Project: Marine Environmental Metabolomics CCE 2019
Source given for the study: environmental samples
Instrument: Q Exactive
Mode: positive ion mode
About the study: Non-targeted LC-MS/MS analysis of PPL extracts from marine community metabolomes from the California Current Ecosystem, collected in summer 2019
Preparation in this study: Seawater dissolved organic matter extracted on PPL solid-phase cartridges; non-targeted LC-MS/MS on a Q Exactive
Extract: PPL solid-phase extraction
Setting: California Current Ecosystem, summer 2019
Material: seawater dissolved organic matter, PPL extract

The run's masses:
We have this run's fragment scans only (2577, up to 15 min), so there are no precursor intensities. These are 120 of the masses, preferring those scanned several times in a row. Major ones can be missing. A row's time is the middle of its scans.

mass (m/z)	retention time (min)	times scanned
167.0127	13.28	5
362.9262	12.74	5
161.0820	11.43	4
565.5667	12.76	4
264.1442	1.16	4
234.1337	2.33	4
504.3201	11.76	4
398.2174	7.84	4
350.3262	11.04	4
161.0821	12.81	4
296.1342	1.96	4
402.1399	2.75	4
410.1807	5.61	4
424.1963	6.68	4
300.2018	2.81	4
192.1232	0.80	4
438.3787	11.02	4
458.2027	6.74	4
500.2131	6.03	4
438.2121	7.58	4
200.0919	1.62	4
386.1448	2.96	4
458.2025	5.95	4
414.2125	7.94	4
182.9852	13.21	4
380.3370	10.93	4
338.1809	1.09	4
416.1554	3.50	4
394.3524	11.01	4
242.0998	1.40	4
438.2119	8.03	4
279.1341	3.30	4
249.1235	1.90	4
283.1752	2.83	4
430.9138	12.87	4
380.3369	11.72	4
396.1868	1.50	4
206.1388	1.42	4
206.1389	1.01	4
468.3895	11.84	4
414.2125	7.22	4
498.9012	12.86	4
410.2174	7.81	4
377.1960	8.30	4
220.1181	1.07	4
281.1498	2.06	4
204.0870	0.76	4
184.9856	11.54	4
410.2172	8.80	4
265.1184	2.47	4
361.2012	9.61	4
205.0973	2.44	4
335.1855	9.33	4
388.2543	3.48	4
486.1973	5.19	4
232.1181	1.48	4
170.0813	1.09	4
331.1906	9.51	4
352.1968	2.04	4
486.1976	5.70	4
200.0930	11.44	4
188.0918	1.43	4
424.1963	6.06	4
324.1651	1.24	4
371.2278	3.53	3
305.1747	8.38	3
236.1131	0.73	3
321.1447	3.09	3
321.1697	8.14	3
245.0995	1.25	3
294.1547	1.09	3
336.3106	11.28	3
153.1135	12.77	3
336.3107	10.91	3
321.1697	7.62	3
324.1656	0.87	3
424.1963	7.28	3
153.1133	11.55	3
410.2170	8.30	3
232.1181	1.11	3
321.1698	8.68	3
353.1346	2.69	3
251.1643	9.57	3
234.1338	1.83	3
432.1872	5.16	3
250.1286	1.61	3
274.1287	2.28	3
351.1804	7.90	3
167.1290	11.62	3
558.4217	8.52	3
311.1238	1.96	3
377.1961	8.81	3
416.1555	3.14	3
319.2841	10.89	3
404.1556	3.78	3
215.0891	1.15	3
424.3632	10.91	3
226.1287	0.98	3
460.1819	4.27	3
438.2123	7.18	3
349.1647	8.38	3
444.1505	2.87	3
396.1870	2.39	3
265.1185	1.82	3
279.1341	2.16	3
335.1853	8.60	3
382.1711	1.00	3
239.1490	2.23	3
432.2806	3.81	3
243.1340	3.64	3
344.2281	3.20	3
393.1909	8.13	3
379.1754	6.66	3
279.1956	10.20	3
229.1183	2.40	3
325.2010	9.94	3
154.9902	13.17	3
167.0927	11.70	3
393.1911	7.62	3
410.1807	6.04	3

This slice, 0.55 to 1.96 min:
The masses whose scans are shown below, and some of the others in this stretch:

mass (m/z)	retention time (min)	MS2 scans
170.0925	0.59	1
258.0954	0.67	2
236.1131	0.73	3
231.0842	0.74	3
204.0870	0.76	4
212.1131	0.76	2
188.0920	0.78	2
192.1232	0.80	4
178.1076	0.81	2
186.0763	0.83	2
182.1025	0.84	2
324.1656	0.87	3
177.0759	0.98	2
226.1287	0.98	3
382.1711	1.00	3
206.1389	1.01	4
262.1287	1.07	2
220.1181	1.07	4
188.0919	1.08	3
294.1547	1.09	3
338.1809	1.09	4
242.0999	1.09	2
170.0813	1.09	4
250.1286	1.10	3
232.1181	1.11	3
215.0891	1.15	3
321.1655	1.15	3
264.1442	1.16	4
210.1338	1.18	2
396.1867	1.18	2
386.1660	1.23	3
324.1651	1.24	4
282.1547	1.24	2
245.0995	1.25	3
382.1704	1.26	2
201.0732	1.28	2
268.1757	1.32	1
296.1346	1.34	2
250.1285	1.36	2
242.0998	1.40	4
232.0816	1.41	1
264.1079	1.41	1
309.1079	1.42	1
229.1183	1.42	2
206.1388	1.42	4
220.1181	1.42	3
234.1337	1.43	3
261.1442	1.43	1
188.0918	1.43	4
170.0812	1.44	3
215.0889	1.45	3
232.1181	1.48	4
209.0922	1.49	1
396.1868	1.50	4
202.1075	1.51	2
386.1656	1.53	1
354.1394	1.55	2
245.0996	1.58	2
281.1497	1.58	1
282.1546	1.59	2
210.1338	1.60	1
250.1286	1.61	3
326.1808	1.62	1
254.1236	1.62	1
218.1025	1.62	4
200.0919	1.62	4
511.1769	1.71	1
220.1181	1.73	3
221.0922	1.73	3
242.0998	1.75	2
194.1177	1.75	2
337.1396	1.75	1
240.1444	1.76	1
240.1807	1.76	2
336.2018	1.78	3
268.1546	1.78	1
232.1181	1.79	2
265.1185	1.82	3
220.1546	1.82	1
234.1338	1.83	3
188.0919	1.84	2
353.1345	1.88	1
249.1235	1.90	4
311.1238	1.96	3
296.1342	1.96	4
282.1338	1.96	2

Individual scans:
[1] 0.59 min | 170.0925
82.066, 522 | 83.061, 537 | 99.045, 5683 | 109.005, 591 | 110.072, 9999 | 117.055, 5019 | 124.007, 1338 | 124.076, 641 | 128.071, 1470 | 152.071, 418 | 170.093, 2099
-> Ion C7H12N3O2+, likely [M+H]+ of C7H11N3O2; structure open. Estimated probability 0.95.
Annotated peaks:
82.066 C5H8N+ (C2H4N2O2 lost)
83.061 C4H7N2+ (C3H5NO2 lost)
99.045 C5H7O2+ (C2H5N3 lost)
110.072 C5H8N3+ (C2H4O2 lost)
128.071 C6H10NO2+ (CH2N2 lost)
170.093 C7H12N3O2+ (precursor)
Chance of each structure for C7H11N3O2 [M+H]+:
Histidine methyl ester, COC(=O)C(N)Cc1c[nH]cn1 0.07
CC(=O)OC(N)Cc1cnc[nH]1 (in silico) 0.05
other 0.88

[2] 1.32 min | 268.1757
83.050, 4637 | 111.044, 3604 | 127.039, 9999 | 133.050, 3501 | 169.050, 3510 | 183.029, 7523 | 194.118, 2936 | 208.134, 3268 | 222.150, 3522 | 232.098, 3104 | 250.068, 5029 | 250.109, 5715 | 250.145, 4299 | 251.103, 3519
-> Ion formula probably C11H26NO6+. The call may need more than this one scan.

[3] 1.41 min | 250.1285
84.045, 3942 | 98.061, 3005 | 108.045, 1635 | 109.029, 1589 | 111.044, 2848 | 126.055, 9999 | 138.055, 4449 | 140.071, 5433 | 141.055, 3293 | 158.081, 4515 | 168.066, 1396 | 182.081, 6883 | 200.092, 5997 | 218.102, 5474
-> Ion C10H20NO6+, likely [M+H]+ of C10H19NO6; structure open. Estimated probability 0.99.
Annotated peaks:
84.045 C4H6NO+
98.061 C5H8NO+
108.045 C6H6NO+
109.029 C6H5O2+
111.044 C6H7O2+
126.055 C6H8NO2+
138.055 C7H8NO2+
140.071 C7H10NO2+
141.055 C7H9O3+
158.081 C7H12NO3+ (C3H8O3 lost)
168.066 C8H10NO3+
182.081 C9H12NO3+
200.092 C9H14NO4+
218.102 C9H16NO5+ (CH4O lost)

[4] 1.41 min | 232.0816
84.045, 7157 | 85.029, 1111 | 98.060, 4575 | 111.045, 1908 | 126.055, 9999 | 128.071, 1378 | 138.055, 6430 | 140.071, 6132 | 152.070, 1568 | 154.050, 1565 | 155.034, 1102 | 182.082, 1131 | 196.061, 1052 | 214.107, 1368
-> The ion is C9H14NO6+. Estimated probability 1.00.
Annotated peaks:
84.045 C4H6NO+
85.029 C4H5O2+
98.060 C5H8NO+
111.045 C6H7O2+
126.055 C6H8NO2+
128.071 C6H10NO2+
138.055 C7H8NO2+ (C2H6O4 lost)
140.071 C7H10NO2+ (C2H4O4 lost)
152.070 C8H10NO2+ (CH4O4 lost)
154.050 C7H8NO3+ (C2H6O3 lost)
155.034 C7H7O4+ (C2H7NO2 lost)
196.061 C9H10NO4+ (2 H2O lost)

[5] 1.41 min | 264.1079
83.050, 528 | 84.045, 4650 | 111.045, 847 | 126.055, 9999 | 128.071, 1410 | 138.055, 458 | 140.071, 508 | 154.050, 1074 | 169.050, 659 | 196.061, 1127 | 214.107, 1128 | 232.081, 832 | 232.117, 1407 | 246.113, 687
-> Ion C10H18NO7+, likely [M+H]+ of C10H17NO7; structure open. Estimated probability 0.90.
Annotated peaks:
83.050 C5H7O+
84.045 C4H6NO+
111.045 C6H7O2+
126.055 C6H8NO2+
128.071 C6H10NO2+
138.055 C7H8NO2+
140.071 C7H10NO2+
154.050 C7H8NO3+
169.050 C8H9O4+
196.061 C9H10NO4+

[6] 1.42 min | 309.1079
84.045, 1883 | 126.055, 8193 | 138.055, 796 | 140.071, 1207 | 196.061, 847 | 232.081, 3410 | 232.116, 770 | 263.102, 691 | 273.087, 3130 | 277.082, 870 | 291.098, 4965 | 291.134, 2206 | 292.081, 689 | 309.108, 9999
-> The ion is C14H17N2O6+. Estimated probability 0.99.
Annotated peaks:
84.045 C4H6NO+
126.055 C6H8NO2+
138.055 C7H8NO2+
140.071 C7H10NO2+
196.061 C9H10NO4+
273.087 C14H13N2O4+ (2 H2O lost)
277.082 C13H13N2O5+ (CH4O lost)
291.098 C14H15N2O5+ (H2O lost)
292.081 C14H14NO6+ (NH3 lost)
309.108 C14H17N2O6+ (precursor)
Chance of each structure for C14H16N2O6 [M+H]+:
Indicaxanthin, O=C([O-])C1=CC(=CC=[N+]2CCCC2C(=O)O)CC(C(=O)O)N1 0.11
other 0.89

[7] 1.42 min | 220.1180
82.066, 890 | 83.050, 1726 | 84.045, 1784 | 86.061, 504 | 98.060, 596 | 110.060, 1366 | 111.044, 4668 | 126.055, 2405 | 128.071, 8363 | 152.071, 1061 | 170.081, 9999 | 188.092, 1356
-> The ion is C9H18NO5+. Estimated probability 1.00.
Annotated peaks:
82.066 C5H8N+
83.050 C5H7O+
84.045 C4H6NO+
86.061 C4H8NO+
98.060 C5H8NO+
110.060 C6H8NO+
111.044 C6H7O2+
126.055 C6H8NO2+
128.071 C6H10NO2+ (C3H8O3 lost)
152.071 C8H10NO2+
170.081 C8H12NO3+
188.092 C8H14NO4+ (CH4O lost)

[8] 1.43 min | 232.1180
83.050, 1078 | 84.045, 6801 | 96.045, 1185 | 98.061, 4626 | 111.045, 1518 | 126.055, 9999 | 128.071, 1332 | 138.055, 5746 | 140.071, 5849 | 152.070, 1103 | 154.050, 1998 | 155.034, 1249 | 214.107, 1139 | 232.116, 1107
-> The ion is C10H18NO5+. Estimated probability 1.00.
Annotated peaks:
83.050 C5H7O+
84.045 C4H6NO+
96.045 C5H6NO+
98.061 C5H8NO+
111.045 C6H7O2+
126.055 C6H8NO2+
128.071 C6H10NO2+
138.055 C7H8NO2+
140.071 C7H10NO2+ (C3H8O3 lost)
152.070 C8H10NO2+
154.050 C7H8NO3+
155.034 C7H7O4+
232.116 C10H18NO5+ (precursor)

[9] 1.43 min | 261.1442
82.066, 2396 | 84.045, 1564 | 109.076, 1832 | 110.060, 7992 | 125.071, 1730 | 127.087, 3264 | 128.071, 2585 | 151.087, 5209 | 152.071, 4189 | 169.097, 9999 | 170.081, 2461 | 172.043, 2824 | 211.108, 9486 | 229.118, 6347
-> Ion C11H21N2O5+, likely [M+H]+ of C11H20N2O5; structure open. Estimated probability 0.96.
Annotated peaks:
82.066 C5H8N+
84.045 C4H6NO+
109.076 C6H9N2+
110.060 C6H8NO+
125.071 C6H9N2O+
127.087 C6H11N2O+
128.071 C6H10NO2+
151.087 C8H11N2O+
152.071 C8H10NO2+
169.097 C8H13N2O2+ (C3H8O3 lost)
170.081 C8H12NO3+ (C3H9NO2 lost)
211.108 C10H15N2O3+
229.118 C10H17N2O4+ (CH4O lost)

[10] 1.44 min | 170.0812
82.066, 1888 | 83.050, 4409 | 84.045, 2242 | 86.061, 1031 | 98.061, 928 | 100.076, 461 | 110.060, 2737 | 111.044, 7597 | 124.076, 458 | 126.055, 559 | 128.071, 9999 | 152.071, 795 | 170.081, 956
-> The ion is C8H12NO3+. May be an in-source fragment. Estimated probability 1.00.
Annotated peaks:
82.066 C5H8N+ (C3H4O3 lost)
83.050 C5H7O+ (C3H5NO2 lost)
84.045 C4H6NO+ (C4H6O2 lost)
86.061 C4H8NO+ (C4H4O2 lost)
98.061 C5H8NO+ (C3H4O2 lost)
100.076 C5H10NO+ (C3H2O2 lost)
110.060 C6H8NO+ (C2H4O2 lost)
111.044 C6H7O2+ (C2H5NO lost)
124.076 C7H10NO+ (CH2O2 lost)
126.055 C6H8NO2+ (C2H4O lost)
128.071 C6H10NO2+ (C2H2O lost)
152.071 C8H10NO2+ (H2O lost)
170.081 C8H12NO3+ (precursor)

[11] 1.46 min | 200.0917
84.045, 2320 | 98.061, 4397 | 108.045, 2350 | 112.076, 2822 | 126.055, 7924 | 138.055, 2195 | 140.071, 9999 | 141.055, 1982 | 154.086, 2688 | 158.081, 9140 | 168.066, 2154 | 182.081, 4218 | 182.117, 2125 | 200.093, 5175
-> The ion is C9H14NO4+. Estimated probability 1.00.
Annotated peaks:
84.045 C4H6NO+
98.061 C5H8NO+
108.045 C6H6NO+ (C3H8O3 lost)
112.076 C6H10NO+ (C3H4O3 lost)
126.055 C6H8NO2+ (C3H6O2 lost)
138.055 C7H8NO2+ (C2H6O2 lost)
140.071 C7H10NO2+ (C2H4O2 lost)
141.055 C7H9O3+ (C2H5NO lost)
154.086 C8H12NO2+ (CH2O2 lost)
158.081 C7H12NO3+ (C2H2O lost)
168.066 C8H10NO3+ (CH4O lost)
182.081 C9H12NO3+ (H2O lost)
200.093 C9H14NO4+ (precursor)

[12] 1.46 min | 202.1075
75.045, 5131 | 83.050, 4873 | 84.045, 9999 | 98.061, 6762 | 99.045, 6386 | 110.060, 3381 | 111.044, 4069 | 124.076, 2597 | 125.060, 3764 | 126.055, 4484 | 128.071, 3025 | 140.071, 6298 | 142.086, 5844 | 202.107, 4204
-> The ion is C9H16NO4+. May be an in-source fragment. Estimated probability 1.00.
Annotated peaks:
75.045 C3H7O2+
83.050 C5H7O+
84.045 C4H6NO+
98.061 C5H8NO+
99.045 C5H7O2+
110.060 C6H8NO+ (C3H8O3 lost)
111.044 C6H7O2+ (C3H9NO2 lost)
124.076 C7H10NO+ (C2H6O3 lost)
125.060 C7H9O2+ (C2H7NO2 lost)
126.055 C6H8NO2+ (C3H8O2 lost)
128.071 C6H10NO2+ (C3H6O2 lost)
140.071 C7H10NO2+ (C2H6O2 lost)
142.086 C7H12NO2+ (C2H4O2 lost)
202.107 C9H16NO4+ (precursor)

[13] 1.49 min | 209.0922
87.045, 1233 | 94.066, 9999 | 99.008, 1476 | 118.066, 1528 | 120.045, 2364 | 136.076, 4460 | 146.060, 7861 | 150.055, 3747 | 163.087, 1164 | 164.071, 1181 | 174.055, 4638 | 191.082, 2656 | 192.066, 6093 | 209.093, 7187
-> Tentative: Kynurenine (C10H12N2O3, [M+H]+), Nc1ccccc1C(=O)CC(N)C(=O)O, or a close isomer.
Annotated peaks:
94.066 C6H8N+
99.008 C4H3O3+
118.066 C8H8N+ (C2H5NO3 lost)
120.045 C7H6NO+ (C3H7NO2 lost)
136.076 C8H10NO+ (C2H3NO2 lost)
146.060 C9H8NO+ (CH5NO2 lost)
150.055 C8H8NO2+ (C2H5NO lost)
163.087 C9H11N2O+ (CH2O2 lost)
164.071 C9H10NO2+ (CH3NO lost)
174.055 C10H8NO2+ (H2O + NH3 lost)
192.066 C10H10NO3+ (NH3 lost)
209.093 C10H13N2O3+ (precursor)

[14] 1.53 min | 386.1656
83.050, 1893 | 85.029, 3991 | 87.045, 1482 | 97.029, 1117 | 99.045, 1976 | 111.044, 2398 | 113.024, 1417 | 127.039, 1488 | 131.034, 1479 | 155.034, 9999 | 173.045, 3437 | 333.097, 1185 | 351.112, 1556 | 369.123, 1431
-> Ion C14H28NO11+, likely [M+NH4]+ of C14H24O11; structure open. Estimated probability 0.98. Class: Organooxygen compounds.
Annotated peaks:
83.050 C5H7O+
85.029 C4H5O2+
87.045 C4H7O2+
97.029 C5H5O2+
99.045 C5H7O2+
111.044 C6H7O2+
113.024 C5H5O3+
127.039 C6H7O3+
131.034 C5H7O4+
155.034 C7H7O4+
173.045 C7H9O5+

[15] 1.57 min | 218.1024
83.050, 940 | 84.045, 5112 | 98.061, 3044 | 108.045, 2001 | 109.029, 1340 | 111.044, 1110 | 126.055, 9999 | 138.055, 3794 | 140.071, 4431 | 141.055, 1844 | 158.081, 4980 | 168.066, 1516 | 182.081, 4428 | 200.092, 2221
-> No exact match. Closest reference: N-Acetyl-D-Mannosamine, CC(O)=NC(C=O)C(O)C(O)C(O)CO ([M+H-H2O]+ 204.0866), shifted by +14.0157 (+CH2). That gives C9H16NO5+. The formula is firmer than the structure.
Annotated peaks:
83.050 C5H7O+
84.045 C4H6NO+
98.061 C5H8NO+
108.045 C6H6NO+
109.029 C6H5O2+
111.044 C6H7O2+
126.055 C6H8NO2+ (C3H8O3 lost)
138.055 C7H8NO2+
140.071 C7H10NO2+ (C2H6O3 lost)
141.055 C7H9O3+ (C2H7NO2 lost)
158.081 C7H12NO3+ (C2H4O2 lost)
168.066 C8H10NO3+
182.081 C9H12NO3+ (2 H2O lost)
200.092 C9H14NO4+ (H2O lost)

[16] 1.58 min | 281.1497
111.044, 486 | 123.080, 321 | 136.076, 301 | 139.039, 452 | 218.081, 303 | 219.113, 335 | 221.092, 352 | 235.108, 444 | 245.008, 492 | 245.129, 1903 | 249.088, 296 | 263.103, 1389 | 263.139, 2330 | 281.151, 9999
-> The ion is C14H21N2O4+. Estimated probability 0.95.
Annotated peaks:
111.044 C6H7O2+
123.080 C8H11O+
136.076 C8H10NO+
139.039 C7H7O3+
218.081 C12H12NO3+
219.113 C12H15N2O2+ (C2H6O2 lost)
221.092 C11H13N2O3+ (C3H8O lost)
235.108 C12H15N2O3+ (C2H6O lost)
245.129 C14H17N2O2+ (2 H2O lost)
263.139 C14H19N2O3+ (H2O lost)
281.151 C14H21N2O4+ (precursor)

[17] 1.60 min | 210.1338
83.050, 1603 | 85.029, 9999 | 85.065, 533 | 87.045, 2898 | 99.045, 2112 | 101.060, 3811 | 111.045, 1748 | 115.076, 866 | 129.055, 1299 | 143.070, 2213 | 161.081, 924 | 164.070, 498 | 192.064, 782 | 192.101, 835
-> Ion C8H20NO5+, likely [M+NH4]+ of C8H16O5; structure open. Estimated probability 0.98. Class: Organooxygen compounds.
Annotated peaks:
83.050 C5H7O+
85.029 C4H5O2+
85.065 C5H9O+
87.045 C4H7O2+
99.045 C5H7O2+
101.060 C5H9O2+
111.045 C6H7O2+
115.076 C6H11O2+
129.055 C6H9O3+
143.070 C7H11O3+
161.081 C7H13O4+

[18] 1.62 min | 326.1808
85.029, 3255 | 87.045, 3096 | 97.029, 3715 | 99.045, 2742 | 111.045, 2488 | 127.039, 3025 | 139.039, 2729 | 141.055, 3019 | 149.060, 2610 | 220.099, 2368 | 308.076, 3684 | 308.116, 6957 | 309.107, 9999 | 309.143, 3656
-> Ion formula probably C13H28NO8+. Another ion of the same compound would help confirm this.

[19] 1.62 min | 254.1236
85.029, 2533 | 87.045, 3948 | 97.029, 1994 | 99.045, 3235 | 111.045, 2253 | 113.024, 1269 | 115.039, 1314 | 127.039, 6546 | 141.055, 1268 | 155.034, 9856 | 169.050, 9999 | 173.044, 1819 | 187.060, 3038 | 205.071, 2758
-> Ion C9H20NO7+, likely [M+NH4]+ of C9H16O7; structure open. Estimated probability 0.98.
Annotated peaks:
85.029 C4H5O2+
87.045 C4H7O2+
97.029 C5H5O2+
99.045 C5H7O2+
111.045 C6H7O2+
113.024 C5H5O3+
115.039 C5H7O3+
127.039 C6H7O3+
141.055 C7H9O3+
155.034 C7H7O4+
169.050 C8H9O4+
173.044 C7H9O5+
187.060 C8H11O5+
205.071 C8H13O6+

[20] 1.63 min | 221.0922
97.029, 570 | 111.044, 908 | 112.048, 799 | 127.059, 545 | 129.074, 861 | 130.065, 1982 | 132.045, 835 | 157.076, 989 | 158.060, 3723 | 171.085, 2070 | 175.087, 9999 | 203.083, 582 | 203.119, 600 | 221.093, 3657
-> The ion is C11H13N2O3+. Estimated probability 1.00.
Annotated peaks:
97.029 C5H5O2+
111.044 C6H7O2+
130.065 C9H8N+ (C2H5NO3 lost)
132.045 C8H6NO+ (C3H7NO2 lost)
157.076 C10H9N2+ (CH2O2 + H2O lost)
158.060 C10H8NO+ (CH5NO2 lost)
175.087 C10H11N2O+ (CH2O2 lost)
203.083 C11H11N2O2+ (H2O lost)
221.093 C11H13N2O3+ (precursor)

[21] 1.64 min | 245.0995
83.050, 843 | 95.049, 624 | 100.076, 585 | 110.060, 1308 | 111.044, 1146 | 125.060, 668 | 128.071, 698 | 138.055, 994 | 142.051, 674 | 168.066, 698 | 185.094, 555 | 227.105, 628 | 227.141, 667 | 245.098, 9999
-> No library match. No formula scored well. Low-mass fragments fit 168.066 C8H10NO3+, 138.055 C7H8NO2+, 128.071 C6H10NO2+, 110.060 C6H8NO+, 100.076 C5H10NO+, 95.049 C6H7O+, 83.050 C5H7O+.

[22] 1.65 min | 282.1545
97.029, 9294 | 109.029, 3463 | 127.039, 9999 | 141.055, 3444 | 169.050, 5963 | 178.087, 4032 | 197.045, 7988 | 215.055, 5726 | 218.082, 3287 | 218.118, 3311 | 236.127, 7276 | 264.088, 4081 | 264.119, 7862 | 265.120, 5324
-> Ion formula probably C11H24NO7+. A better scan would help confirm this.

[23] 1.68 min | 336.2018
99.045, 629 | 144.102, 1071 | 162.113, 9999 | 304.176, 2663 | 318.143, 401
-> Ion C15H30NO7+, likely [M+H]+ of C15H29NO7; structure open. Estimated probability 0.71.
Annotated peaks:
99.045 C5H7O2+
144.102 C7H14NO2+
162.113 C7H16NO3+
304.176 C14H26NO6+ (CH4O lost)

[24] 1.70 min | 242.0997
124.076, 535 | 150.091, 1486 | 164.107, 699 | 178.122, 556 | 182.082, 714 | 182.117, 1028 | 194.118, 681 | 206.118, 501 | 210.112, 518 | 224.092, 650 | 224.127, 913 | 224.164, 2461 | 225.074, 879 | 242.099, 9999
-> Ion formula probably C9H17NNaO5+. Another ion of the same compound would help confirm this. Estimated probability 0.68.
Annotated peaks:
124.076 C7H10NO+
150.091 C9H12NO+
182.082 C9H12NO3+
225.074 C9H14NaO5+ (NH3 lost)
242.099 C9H17NNaO5+ (precursor)

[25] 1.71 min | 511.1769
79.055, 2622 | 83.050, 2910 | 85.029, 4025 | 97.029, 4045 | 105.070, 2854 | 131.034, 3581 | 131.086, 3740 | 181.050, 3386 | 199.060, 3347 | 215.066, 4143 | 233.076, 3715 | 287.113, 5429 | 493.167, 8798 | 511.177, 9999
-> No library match. No formula scored well. Neutral losses: H2O to 493.167. Low-mass fragments fit 131.086 C10H11+, 105.070 C8H9+, 97.029 C5H5O2+, 85.029 C4H5O2+, 83.050 C5H7O+, 79.055 C6H7+.

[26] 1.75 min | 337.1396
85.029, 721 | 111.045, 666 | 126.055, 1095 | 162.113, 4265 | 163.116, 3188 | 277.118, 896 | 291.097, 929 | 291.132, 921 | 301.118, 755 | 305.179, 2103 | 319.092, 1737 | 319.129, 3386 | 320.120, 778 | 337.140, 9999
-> Ion formula probably C16H21N2O6+. Estimated probability 0.67.
Annotated peaks:
85.029 C4H5O2+
111.045 C6H7O2+
126.055 C6H8NO2+
162.113 C7H16NO3+
277.118 C14H17N2O4+ (C2H4O2 lost)
319.129 C16H19N2O5+ (H2O lost)
337.140 C16H21N2O6+ (precursor)

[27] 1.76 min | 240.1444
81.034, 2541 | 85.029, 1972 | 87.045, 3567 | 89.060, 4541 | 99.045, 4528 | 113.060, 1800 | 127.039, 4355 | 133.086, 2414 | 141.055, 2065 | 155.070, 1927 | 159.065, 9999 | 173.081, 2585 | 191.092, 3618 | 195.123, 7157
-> Ion C9H22NO6+, likely [M+NH4]+ of C9H18O6; structure open. Estimated probability 0.97.
Annotated peaks:
81.034 C5H5O+
85.029 C4H5O2+
87.045 C4H7O2+
89.060 C4H9O2+
99.045 C5H7O2+
113.060 C6H9O2+
127.039 C6H7O3+
133.086 C6H13O3+
141.055 C7H9O3+
155.070 C8H11O3+
159.065 C7H11O4+
173.081 C8H13O4+
191.092 C8H15O5+
195.123 C8H19O5+ (CH3NO lost)

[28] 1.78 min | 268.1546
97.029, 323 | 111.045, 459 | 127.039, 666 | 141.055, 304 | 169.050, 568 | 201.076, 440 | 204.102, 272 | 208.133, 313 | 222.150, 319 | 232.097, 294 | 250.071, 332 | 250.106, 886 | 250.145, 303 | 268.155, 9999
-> The ion is C14H22NO4+. Estimated probability 0.91.
Annotated peaks:
97.029 C5H5O2+
111.045 C6H7O2+
127.039 C6H7O3+
141.055 C7H9O3+
169.050 C8H9O4+ (C6H13N lost)
204.102 C12H14NO2+
208.133 C12H18NO2+ (C2H4O2 lost)
222.150 C13H20NO2+ (CH2O2 lost)
250.145 C14H20NO3+ (H2O lost)
268.155 C14H22NO4+ (precursor)

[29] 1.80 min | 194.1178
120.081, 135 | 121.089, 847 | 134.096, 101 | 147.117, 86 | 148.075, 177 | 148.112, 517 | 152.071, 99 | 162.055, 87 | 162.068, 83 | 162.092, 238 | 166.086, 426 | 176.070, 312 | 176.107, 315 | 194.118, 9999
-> The ion is C11H16NO2+. Estimated probability 1.00.
Annotated peaks:
120.081 C8H10N+ (C3H6O2 lost)
121.089 C8H11N+•
134.096 C9H12N+ (C2H4O2 lost)
148.112 C10H14N+ (CH2O2 lost)
152.071 C8H10NO2+ (C3H6 lost)
162.092 C10H12NO+ (CH4O lost)
166.086 C9H12NO2+ (C2H4 lost)
176.107 C11H14NO+ (H2O lost)
194.118 C11H16NO2+ (precursor)

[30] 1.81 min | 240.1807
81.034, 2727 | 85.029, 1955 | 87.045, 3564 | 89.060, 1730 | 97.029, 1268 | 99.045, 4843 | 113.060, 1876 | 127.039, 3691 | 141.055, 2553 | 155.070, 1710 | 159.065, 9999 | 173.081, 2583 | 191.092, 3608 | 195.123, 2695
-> The ion is C10H26NO5+. A better scan would help confirm this.

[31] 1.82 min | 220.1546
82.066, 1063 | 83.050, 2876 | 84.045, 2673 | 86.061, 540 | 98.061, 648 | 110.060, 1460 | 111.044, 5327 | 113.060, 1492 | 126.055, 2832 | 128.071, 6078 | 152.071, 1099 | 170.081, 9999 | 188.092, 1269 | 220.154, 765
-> Ion C10H22NO4+, likely [M+H]+ of C10H21NO4; structure open. Some main peaks are unassigned, so the spectrum may be mixed.

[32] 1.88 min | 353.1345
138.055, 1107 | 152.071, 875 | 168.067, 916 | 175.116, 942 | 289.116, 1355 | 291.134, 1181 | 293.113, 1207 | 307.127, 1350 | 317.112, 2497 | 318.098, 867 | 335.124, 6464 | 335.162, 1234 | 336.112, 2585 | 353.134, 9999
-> Ion formula probably C16H21N2O7+. Estimated probability 0.60.
Annotated peaks:
138.055 C7H8NO2+
152.071 C8H10NO2+
168.067 C8H10NO3+
289.116 C12H19NO7+•
291.134 C15H19N2O4+ (CH2O3 lost)
293.113 C14H17N2O5+ (C2H4O2 lost)
318.098 C16H16NO6+ (H2O + NH3 lost)
335.124 C16H19N2O6+ (H2O lost)
353.134 C16H21N2O7+ (precursor)

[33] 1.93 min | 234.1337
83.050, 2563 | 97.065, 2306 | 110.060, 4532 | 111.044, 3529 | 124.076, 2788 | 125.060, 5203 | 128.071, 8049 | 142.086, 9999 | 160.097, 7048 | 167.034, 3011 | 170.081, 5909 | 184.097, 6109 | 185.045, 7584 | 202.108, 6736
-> [M+H]+ of C10H19NO5; a weak lead is N-(4-hydroxy-2,5-dimethoxy-6-methyloxan-3-yl)acetamide, COC1OC(C)C(OC)C(O)C1NC(C)=O or something close to it. Estimated probability 0.50. Class: Organooxygen compounds.
Annotated peaks:
83.050 C5H7O+
97.065 C6H9O+
110.060 C6H8NO+
111.044 C6H7O2+
124.076 C7H10NO+
125.060 C7H9O2+
128.071 C6H10NO2+
142.086 C7H12NO2+ (C3H8O3 lost)
160.097 C7H14NO3+ (C3H6O2 lost)
170.081 C8H12NO3+
184.097 C9H14NO3+
202.108 C9H16NO4+ (CH4O lost)

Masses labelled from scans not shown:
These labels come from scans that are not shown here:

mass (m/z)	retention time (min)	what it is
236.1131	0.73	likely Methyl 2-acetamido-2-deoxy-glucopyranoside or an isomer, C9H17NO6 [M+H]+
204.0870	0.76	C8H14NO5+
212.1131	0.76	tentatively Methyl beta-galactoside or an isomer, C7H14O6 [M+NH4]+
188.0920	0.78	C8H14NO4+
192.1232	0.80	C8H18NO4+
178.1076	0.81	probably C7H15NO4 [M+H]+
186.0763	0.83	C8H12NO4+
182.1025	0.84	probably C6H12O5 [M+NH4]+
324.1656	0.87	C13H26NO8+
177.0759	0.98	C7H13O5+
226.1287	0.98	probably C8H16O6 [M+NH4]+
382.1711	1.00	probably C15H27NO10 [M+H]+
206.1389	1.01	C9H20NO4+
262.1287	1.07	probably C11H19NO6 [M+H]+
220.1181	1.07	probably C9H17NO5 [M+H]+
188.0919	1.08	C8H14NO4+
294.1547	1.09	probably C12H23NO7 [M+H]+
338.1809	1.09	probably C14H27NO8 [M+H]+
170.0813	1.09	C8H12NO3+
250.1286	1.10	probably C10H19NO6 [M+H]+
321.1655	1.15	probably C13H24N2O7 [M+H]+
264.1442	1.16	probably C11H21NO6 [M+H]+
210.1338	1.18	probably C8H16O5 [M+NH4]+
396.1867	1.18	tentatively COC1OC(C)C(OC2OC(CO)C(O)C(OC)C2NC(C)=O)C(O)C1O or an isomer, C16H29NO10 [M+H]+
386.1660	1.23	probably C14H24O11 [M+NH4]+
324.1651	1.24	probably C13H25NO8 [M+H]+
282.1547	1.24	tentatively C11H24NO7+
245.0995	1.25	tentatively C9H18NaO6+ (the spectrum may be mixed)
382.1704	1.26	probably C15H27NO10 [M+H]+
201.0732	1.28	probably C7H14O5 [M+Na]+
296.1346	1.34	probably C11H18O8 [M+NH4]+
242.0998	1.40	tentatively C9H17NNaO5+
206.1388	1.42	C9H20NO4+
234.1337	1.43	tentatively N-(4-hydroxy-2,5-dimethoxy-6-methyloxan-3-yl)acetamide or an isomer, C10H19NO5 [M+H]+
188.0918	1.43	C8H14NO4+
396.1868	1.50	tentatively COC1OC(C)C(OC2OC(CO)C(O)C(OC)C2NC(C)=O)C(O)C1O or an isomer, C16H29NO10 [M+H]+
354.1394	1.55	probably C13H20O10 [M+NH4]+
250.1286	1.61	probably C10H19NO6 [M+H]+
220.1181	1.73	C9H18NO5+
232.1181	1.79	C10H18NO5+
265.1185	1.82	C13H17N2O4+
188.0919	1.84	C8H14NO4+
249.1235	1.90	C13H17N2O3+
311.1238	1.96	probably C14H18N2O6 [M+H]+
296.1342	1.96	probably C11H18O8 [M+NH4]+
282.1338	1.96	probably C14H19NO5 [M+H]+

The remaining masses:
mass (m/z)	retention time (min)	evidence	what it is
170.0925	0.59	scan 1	probably C7H11N3O2 [M+H]+
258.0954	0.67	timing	probably [M+Na]+ of the molecule that gives 236.1131 (likely Methyl 2-acetamido-2-deoxy-glucopyranoside or an isomer)
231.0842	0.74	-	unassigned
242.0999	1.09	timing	probably [M+Na]+ of the molecule that gives 220.1181 (C9H17NO5)
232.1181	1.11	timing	probably [M+H-H2O]+ of the molecule that gives 250.1286 (C10H19NO6)
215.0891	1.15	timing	probably [M+Na]+ of the molecule that gives 210.1338 (C8H16O5)
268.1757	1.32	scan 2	tentatively C11H26NO6+
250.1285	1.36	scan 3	probably C10H19NO6 [M+H]+
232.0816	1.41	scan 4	C9H14NO6+
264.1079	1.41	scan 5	probably C10H17NO7 [M+H]+
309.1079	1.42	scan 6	C14H17N2O6+
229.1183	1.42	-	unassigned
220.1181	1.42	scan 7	C9H18NO5+
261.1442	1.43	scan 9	probably C11H20N2O5 [M+H]+
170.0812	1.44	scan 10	C8H12NO3+
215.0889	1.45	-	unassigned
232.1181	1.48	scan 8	C10H18NO5+
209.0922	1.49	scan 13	tentatively Kynurenine or an isomer, C10H12N2O3 [M+H]+
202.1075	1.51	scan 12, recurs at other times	C9H16NO4+ (perhaps background, or a peak's tail)
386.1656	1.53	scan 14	probably C14H24O11 [M+NH4]+
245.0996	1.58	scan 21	unassigned
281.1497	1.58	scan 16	C14H21N2O4+
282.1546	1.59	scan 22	tentatively C11H24NO7+
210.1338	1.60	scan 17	probably C8H16O5 [M+NH4]+
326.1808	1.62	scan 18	tentatively C13H28NO8+
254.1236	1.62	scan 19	probably C9H16O7 [M+NH4]+
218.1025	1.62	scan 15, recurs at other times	C9H16NO5+ (perhaps background, or a peak's tail)
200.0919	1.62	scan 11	C9H14NO4+
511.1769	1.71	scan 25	unassigned
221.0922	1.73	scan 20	C11H13N2O3+
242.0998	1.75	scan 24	tentatively C9H17NNaO5+
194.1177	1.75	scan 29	C11H16NO2+
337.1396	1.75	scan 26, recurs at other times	tentatively C16H21N2O6+ (perhaps background, or a peak's tail)
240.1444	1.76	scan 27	probably C9H18O6 [M+NH4]+
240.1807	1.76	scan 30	probably C10H26NO5+
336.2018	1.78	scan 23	probably C15H29NO7 [M+H]+
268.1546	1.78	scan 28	C14H22NO4+
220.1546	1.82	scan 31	probably C10H21NO4 [M+H]+ (the spectrum may be mixed)
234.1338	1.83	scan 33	tentatively N-(4-hydroxy-2,5-dimethoxy-6-methyloxan-3-yl)acetamide or an isomer, C10H19NO5 [M+H]+
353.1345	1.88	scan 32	tentatively C16H21N2O7+

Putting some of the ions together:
- At 0.73 min, 2 masses probably come from one molecule, likely Methyl 2-acetamido-2-deoxy-glucopyranoside or an isomer (C9H17NO6): 236.1131 [M+H]+ and 258.0954 [M+Na]+.
- At 1.07 min, 2 masses probably come from one molecule, C9H17NO5: 220.1181 [M+H]+ and 242.0999 [M+Na]+.
- At 1.10 min, 2 masses probably come from one molecule, C10H19NO6: 250.1286 [M+H]+ and 232.1181 [M+H-H2O]+.
- At 1.18 min, 2 masses probably come from one molecule, C8H16O5: 210.1338 [M+NH4]+ and 215.0891 [M+Na]+.